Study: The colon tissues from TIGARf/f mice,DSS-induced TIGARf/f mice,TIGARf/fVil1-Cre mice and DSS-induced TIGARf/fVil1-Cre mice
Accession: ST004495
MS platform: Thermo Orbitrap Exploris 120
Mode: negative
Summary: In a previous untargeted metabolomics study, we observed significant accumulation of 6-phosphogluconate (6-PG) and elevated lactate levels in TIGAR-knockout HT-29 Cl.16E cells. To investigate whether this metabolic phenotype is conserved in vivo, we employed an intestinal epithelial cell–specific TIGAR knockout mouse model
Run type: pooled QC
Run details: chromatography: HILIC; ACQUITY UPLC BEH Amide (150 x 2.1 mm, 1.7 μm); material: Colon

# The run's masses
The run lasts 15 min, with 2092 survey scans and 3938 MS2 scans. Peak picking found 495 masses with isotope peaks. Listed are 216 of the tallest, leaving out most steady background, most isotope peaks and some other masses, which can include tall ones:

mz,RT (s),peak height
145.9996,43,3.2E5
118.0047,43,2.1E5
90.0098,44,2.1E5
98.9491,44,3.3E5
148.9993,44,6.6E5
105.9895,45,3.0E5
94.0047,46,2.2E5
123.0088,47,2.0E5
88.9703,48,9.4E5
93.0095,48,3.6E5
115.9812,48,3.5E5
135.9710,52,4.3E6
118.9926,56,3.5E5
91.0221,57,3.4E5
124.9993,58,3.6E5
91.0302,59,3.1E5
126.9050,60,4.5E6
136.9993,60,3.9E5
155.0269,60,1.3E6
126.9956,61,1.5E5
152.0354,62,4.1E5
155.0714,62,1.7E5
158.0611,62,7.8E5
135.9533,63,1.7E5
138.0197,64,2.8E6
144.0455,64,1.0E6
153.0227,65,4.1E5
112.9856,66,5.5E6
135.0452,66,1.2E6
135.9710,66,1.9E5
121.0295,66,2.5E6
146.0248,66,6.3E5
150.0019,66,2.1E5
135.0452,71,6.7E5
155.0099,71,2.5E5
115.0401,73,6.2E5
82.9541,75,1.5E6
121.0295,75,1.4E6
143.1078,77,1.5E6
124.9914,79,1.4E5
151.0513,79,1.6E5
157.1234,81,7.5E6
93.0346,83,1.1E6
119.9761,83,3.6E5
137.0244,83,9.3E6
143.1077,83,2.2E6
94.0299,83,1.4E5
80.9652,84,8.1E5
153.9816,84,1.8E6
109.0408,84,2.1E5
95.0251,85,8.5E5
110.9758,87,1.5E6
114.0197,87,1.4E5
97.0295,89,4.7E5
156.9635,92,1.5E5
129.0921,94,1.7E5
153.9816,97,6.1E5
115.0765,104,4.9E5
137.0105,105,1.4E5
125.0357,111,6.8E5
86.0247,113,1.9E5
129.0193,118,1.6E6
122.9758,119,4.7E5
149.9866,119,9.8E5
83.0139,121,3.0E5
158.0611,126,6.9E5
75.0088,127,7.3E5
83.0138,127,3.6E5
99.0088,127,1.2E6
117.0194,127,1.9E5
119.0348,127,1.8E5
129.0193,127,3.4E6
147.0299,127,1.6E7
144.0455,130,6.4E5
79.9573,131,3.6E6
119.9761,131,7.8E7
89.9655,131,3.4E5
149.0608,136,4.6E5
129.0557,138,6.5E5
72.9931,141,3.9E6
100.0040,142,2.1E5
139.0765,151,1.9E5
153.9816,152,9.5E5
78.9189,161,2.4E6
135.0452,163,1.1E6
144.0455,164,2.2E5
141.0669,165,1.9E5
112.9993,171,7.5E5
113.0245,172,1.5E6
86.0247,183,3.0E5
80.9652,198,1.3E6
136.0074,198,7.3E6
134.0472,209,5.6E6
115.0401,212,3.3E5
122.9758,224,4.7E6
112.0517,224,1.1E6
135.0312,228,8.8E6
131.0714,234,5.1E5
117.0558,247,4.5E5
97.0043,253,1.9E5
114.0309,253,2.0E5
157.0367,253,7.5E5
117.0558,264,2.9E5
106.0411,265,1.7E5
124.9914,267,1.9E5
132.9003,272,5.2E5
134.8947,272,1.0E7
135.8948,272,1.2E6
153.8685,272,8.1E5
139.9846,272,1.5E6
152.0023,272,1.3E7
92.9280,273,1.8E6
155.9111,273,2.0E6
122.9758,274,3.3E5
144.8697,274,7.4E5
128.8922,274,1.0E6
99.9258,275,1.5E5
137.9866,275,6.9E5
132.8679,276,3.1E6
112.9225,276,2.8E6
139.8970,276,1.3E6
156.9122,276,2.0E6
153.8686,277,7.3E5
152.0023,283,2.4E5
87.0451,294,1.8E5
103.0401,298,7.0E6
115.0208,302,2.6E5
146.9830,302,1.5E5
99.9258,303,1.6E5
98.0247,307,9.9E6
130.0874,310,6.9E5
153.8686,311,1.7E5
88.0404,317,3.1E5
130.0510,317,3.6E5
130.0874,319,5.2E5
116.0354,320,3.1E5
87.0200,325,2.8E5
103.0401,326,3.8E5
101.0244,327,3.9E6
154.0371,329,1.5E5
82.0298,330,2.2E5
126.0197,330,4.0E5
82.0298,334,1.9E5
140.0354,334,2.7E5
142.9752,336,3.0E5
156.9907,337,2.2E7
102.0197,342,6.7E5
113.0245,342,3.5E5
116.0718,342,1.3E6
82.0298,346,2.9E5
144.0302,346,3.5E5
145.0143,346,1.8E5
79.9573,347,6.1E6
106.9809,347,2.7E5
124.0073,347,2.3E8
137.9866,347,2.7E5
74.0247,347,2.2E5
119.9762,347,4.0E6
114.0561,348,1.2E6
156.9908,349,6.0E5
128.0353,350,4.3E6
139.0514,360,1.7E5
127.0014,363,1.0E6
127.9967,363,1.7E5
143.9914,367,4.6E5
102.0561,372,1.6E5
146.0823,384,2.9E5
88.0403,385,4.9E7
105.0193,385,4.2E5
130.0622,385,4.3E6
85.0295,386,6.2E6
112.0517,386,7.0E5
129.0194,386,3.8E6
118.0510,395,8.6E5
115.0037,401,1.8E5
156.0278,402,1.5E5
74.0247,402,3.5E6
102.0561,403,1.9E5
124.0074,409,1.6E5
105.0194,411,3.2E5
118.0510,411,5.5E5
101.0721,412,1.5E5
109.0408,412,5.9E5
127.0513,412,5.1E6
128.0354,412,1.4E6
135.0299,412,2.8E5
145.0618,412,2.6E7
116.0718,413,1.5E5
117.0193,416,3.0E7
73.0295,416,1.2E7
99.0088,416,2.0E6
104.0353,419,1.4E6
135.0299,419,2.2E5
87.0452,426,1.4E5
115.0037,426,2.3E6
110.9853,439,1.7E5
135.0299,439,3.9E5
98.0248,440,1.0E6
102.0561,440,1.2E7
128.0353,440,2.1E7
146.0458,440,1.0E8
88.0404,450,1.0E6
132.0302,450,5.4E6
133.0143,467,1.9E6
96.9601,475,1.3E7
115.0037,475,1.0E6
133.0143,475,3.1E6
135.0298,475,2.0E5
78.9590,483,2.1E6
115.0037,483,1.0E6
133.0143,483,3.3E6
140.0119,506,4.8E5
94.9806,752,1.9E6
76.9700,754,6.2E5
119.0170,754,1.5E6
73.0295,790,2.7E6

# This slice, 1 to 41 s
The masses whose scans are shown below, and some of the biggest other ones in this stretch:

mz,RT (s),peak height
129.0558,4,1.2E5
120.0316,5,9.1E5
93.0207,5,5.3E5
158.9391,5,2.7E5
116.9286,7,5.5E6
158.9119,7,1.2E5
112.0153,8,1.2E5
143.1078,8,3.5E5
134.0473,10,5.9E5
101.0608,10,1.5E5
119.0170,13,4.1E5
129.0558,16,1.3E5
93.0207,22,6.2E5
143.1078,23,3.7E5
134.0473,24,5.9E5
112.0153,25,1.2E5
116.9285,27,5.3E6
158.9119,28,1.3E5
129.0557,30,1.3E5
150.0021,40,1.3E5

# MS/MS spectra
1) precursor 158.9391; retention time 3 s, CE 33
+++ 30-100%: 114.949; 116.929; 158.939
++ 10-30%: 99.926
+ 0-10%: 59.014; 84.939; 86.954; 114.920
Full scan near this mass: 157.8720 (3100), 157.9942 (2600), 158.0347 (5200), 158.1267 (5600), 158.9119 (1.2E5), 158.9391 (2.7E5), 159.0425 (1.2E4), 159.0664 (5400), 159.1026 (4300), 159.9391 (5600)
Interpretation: Likely inorganic or metal-containing ion.

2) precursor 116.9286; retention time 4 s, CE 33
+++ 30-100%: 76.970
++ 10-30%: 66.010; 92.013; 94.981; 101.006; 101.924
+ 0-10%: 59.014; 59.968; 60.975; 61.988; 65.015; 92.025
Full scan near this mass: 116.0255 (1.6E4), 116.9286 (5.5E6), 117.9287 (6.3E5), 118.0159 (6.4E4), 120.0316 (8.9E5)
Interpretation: Likely inorganic or metal-containing ion.

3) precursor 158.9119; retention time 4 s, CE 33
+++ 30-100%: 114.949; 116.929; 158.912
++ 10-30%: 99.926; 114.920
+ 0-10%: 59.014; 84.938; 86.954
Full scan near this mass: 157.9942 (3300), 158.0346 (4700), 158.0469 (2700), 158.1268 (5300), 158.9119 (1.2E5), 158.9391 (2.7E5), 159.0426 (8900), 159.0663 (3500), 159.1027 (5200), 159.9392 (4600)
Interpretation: Likely inorganic or metal-containing ion. The spectrum may be mixed.

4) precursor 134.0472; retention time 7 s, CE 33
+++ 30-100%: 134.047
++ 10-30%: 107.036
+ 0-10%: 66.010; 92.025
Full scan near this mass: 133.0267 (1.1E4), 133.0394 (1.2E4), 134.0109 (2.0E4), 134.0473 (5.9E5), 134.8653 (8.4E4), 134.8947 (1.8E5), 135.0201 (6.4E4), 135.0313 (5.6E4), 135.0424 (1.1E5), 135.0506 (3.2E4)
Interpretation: Likely formula C5H5N5 ([M-H]-, ion C5H4N5-).
Peak formulas, by exact mass: 134.047: precursor; 107.036: C4H3N4- loss of HCN; 92.025: C4H2N3- loss of CH2N2
Ranked candidates for C5H5N5 [M-H]-: Adenine, Nc1nc[nH]c2ncnc1-2: 32%; something else: 68%

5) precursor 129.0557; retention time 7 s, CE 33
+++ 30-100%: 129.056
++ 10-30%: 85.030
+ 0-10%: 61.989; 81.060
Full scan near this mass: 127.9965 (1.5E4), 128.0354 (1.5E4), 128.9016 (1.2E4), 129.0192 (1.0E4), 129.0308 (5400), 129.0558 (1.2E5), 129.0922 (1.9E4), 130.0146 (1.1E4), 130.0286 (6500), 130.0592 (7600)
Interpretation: Composition C6H9O3-; not identified further.

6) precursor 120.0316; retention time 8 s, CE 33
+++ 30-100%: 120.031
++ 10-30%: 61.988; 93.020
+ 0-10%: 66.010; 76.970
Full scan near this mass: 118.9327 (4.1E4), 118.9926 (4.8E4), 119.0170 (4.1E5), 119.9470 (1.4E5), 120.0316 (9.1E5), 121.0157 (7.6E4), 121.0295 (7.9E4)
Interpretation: Composition C4H2N5-; not identified further.

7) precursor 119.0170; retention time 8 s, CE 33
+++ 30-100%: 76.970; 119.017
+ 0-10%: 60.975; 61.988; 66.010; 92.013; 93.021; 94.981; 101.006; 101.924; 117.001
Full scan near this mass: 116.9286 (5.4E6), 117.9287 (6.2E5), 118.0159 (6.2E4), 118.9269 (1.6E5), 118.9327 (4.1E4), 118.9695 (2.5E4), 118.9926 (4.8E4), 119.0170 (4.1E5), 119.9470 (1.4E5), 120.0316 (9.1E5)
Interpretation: Likely inorganic or metal-containing ion. This scan alone may not settle the call.

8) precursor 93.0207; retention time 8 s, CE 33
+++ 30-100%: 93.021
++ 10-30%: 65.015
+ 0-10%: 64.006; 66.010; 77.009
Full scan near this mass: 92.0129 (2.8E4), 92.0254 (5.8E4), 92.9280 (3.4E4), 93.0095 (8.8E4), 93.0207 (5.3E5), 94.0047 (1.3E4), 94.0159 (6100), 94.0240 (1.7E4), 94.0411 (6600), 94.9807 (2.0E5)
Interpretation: Likely formula C3H2N4 ([M-H]-, ion C3HN4-).

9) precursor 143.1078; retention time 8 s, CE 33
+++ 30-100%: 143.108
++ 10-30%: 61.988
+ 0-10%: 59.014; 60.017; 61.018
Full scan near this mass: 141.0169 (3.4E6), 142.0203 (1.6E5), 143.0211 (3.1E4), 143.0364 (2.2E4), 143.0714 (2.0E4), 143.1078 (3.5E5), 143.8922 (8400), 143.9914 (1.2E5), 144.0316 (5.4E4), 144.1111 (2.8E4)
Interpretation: Composition C8H15O2-; not identified further.

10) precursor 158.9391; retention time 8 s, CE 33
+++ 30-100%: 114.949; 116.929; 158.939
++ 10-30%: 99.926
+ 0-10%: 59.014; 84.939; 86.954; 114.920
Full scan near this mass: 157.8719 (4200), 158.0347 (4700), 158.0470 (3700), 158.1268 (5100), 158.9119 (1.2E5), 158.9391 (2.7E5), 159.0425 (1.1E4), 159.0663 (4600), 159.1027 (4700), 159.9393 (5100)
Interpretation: Likely inorganic or metal-containing ion.

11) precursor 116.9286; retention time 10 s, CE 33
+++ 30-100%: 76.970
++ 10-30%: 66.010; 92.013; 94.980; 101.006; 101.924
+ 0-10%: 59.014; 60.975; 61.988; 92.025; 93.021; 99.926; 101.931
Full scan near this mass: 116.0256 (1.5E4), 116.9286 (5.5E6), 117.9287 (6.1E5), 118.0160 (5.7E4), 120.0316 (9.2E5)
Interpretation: Likely inorganic or metal-containing ion.

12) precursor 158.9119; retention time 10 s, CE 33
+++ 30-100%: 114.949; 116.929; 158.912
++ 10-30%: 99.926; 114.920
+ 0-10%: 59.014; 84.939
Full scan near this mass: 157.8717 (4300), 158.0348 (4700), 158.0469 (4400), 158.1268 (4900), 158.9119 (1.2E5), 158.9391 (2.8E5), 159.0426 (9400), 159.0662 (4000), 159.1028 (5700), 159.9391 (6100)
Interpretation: Likely inorganic or metal-containing ion. The spectrum may be mixed.

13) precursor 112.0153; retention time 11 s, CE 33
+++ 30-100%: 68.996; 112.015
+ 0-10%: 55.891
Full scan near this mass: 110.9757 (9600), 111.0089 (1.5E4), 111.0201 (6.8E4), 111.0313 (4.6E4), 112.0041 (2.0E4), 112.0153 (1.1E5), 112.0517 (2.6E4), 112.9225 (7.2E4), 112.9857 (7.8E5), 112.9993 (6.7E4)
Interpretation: Tentative composition C3H2N3O2-. This scan alone may not settle the call.

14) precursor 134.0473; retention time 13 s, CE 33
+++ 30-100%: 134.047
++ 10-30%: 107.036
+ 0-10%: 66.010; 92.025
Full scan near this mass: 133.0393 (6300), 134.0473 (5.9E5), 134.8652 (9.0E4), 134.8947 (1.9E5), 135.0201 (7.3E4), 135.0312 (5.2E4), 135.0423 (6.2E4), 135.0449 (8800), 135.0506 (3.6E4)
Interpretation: Likely formula C5H5N5 ([M-H]-, ion C5H4N5-).
Peak formulas, by exact mass: 134.047: precursor; 107.036: C4H3N4- loss of HCN; 92.025: C4H2N3- loss of CH2N2
Ranked candidates for C5H5N5 [M-H]-: Adenine, Nc1nc[nH]c2ncnc1-2: 32%; 1H-Pyrazolo[3,4-d]pyrimidin-4-amine, Nc1ncnc2[nH]ncc12: 3%; something else: 65%

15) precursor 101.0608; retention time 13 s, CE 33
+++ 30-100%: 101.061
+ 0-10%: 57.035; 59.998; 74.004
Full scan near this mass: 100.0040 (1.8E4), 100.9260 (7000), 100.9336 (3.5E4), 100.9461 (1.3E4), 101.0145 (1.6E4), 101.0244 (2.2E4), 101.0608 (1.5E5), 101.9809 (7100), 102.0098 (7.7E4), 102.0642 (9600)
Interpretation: Tentative composition C5H9O2-.

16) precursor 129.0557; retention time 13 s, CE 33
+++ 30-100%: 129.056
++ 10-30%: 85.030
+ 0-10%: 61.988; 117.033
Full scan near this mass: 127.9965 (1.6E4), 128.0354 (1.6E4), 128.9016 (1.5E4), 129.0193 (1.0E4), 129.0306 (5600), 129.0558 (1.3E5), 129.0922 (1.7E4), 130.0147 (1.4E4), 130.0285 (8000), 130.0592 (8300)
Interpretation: Composition C6H9O3-; not identified further.

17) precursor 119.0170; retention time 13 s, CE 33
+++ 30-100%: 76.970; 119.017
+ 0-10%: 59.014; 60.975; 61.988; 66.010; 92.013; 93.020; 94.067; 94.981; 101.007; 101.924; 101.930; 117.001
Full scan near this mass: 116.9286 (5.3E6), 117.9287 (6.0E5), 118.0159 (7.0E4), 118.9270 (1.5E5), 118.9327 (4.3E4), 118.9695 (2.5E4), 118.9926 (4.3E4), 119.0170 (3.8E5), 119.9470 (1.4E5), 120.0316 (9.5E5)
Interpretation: Likely inorganic or metal-containing ion.

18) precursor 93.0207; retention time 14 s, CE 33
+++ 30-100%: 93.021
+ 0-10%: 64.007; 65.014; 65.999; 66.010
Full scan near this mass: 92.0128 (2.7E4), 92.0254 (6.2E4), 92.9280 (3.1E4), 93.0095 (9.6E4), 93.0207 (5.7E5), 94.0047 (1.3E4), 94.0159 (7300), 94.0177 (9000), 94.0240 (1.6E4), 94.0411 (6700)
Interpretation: Likely formula C3H2N4 ([M-H]-, ion C3HN4-).

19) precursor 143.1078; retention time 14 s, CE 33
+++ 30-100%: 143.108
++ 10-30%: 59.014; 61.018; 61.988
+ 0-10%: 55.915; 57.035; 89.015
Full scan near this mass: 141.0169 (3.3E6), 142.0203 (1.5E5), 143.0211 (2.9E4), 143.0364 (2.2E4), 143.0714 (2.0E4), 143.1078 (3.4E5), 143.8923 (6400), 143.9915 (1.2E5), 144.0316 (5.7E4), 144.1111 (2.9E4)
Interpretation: Composition C8H15O2-; not identified further.

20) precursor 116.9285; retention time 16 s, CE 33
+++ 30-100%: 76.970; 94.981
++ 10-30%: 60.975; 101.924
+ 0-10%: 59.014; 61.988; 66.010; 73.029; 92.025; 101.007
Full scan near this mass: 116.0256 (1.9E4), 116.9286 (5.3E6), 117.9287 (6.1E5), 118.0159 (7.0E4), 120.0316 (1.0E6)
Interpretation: Likely inorganic or metal-containing ion.

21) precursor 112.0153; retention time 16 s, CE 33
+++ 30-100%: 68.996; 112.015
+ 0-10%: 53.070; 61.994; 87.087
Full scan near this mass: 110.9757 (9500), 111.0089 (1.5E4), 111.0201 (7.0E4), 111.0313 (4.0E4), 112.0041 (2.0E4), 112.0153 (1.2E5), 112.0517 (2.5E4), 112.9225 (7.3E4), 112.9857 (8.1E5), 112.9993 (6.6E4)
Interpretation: Likely formula C3H3N3O2 ([M-H]-, ion C3H2N3O2-).

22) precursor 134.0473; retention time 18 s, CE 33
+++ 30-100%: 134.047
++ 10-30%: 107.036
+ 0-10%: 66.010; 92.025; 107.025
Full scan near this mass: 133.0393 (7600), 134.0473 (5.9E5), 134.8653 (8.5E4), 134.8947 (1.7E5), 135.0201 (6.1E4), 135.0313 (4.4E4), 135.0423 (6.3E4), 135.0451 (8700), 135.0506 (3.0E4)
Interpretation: Likely formula C5H5N5 ([M-H]-, ion C5H4N5-).
Peak formulas, by exact mass: 134.047: precursor; 107.036: C4H3N4- loss of HCN; 92.025: C4H2N3- loss of CH2N2
Ranked candidates for C5H5N5 [M-H]-: Adenine, Nc1nc[nH]c2ncnc1-2: 38%; something else: 62%

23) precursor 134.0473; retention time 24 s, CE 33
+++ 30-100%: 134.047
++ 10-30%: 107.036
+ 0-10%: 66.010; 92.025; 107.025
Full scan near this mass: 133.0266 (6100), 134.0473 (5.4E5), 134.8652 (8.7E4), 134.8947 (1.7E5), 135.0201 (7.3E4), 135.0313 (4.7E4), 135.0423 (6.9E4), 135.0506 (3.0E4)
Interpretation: Likely formula C5H5N5 ([M-H]-, ion C5H4N5-).
Peak formulas, by exact mass: 134.047: precursor; 107.036: C4H3N4- loss of HCN; 92.025: C4H2N3- loss of CH2N2
Ranked candidates for C5H5N5 [M-H]-: Adenine, Nc1nc[nH]c2ncnc1-2: 38%; something else: 62%

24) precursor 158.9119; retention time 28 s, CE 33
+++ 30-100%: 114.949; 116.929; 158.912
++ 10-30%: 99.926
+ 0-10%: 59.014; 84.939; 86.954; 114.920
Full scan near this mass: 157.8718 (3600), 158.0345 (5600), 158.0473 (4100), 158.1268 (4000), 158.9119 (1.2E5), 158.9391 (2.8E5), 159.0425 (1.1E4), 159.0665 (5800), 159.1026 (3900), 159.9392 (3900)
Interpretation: Likely inorganic or metal-containing ion. The spectrum may be mixed.

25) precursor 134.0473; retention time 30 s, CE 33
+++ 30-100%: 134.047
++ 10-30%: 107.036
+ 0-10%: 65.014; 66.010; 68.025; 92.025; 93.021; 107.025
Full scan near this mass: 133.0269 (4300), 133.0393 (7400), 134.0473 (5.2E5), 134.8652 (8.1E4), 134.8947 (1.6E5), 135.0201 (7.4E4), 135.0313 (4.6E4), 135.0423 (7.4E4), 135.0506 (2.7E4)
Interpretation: Likely formula C5H5N5 ([M-H]-, ion C5H4N5-).
Peak formulas, by exact mass: 134.047: precursor; 107.036: C4H3N4- loss of HCN; 92.025: C4H2N3- loss of CH2N2; 65.014: C3HN2- loss of C2H3N3
Ranked candidates for C5H5N5 [M-H]-: Adenine, Nc1nc[nH]c2ncnc1-2: 38%; something else: 62%

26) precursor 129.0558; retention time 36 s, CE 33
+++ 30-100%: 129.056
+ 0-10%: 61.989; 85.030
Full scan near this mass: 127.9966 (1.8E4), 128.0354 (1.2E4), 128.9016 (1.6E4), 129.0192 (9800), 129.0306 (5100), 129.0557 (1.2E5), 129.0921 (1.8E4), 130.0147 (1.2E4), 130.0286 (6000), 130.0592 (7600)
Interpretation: Composition C6H9O3-; not identified further. This scan alone may not settle the call.

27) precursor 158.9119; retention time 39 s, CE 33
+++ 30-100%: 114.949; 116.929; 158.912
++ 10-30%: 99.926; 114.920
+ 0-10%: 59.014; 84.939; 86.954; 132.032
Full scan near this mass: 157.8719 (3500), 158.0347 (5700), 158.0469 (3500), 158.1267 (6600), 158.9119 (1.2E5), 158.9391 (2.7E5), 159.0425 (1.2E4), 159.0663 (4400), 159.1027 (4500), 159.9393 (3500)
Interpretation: Likely inorganic or metal-containing ion. The spectrum may be mixed.

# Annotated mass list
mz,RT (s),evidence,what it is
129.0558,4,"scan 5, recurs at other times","probably C6H9O3- (perhaps background, or a peak's tail)"
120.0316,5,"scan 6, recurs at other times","probably C4H2N5- (perhaps background, or a peak's tail)"
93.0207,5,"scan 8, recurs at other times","probably C3H2N4 [M-H]- (perhaps background, or a peak's tail)"
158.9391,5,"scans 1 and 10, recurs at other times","probably an inorganic or metal-containing ion (perhaps background, or a peak's tail)"
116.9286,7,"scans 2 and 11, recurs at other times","probably an inorganic or metal-containing ion (perhaps background, or a peak's tail)"
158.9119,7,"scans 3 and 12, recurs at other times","probably an inorganic or metal-containing ion (perhaps background, or a peak's tail)"
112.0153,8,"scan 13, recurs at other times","tentatively C3H2N3O2- (perhaps background, or a peak's tail)"
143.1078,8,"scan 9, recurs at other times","probably C8H15O2- (perhaps background, or a peak's tail)"
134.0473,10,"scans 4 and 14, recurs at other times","probably C5H5N5 [M-H]- (perhaps background, or a peak's tail)"
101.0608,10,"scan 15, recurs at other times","tentatively C5H9O2- (perhaps background, or a peak's tail)"
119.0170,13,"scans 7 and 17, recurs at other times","probably an inorganic or metal-containing ion (perhaps background, or a peak's tail)"
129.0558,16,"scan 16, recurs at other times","probably C6H9O3- (perhaps background, or a peak's tail)"
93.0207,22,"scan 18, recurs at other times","probably C3H2N4 [M-H]- (perhaps background, or a peak's tail)"
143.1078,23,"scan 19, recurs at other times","probably C8H15O2- (perhaps background, or a peak's tail)"
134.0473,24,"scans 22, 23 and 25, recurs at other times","probably C5H5N5 [M-H]- (perhaps background, or a peak's tail)"
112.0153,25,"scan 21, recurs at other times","probably C3H3N3O2 [M-H]- (perhaps background, or a peak's tail)"
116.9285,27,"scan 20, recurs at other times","probably an inorganic or metal-containing ion (perhaps background, or a peak's tail)"
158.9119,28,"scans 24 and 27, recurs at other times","probably an inorganic or metal-containing ion (perhaps background, or a peak's tail)"
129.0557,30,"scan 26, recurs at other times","probably C6H9O3- (perhaps background, or a peak's tail)"
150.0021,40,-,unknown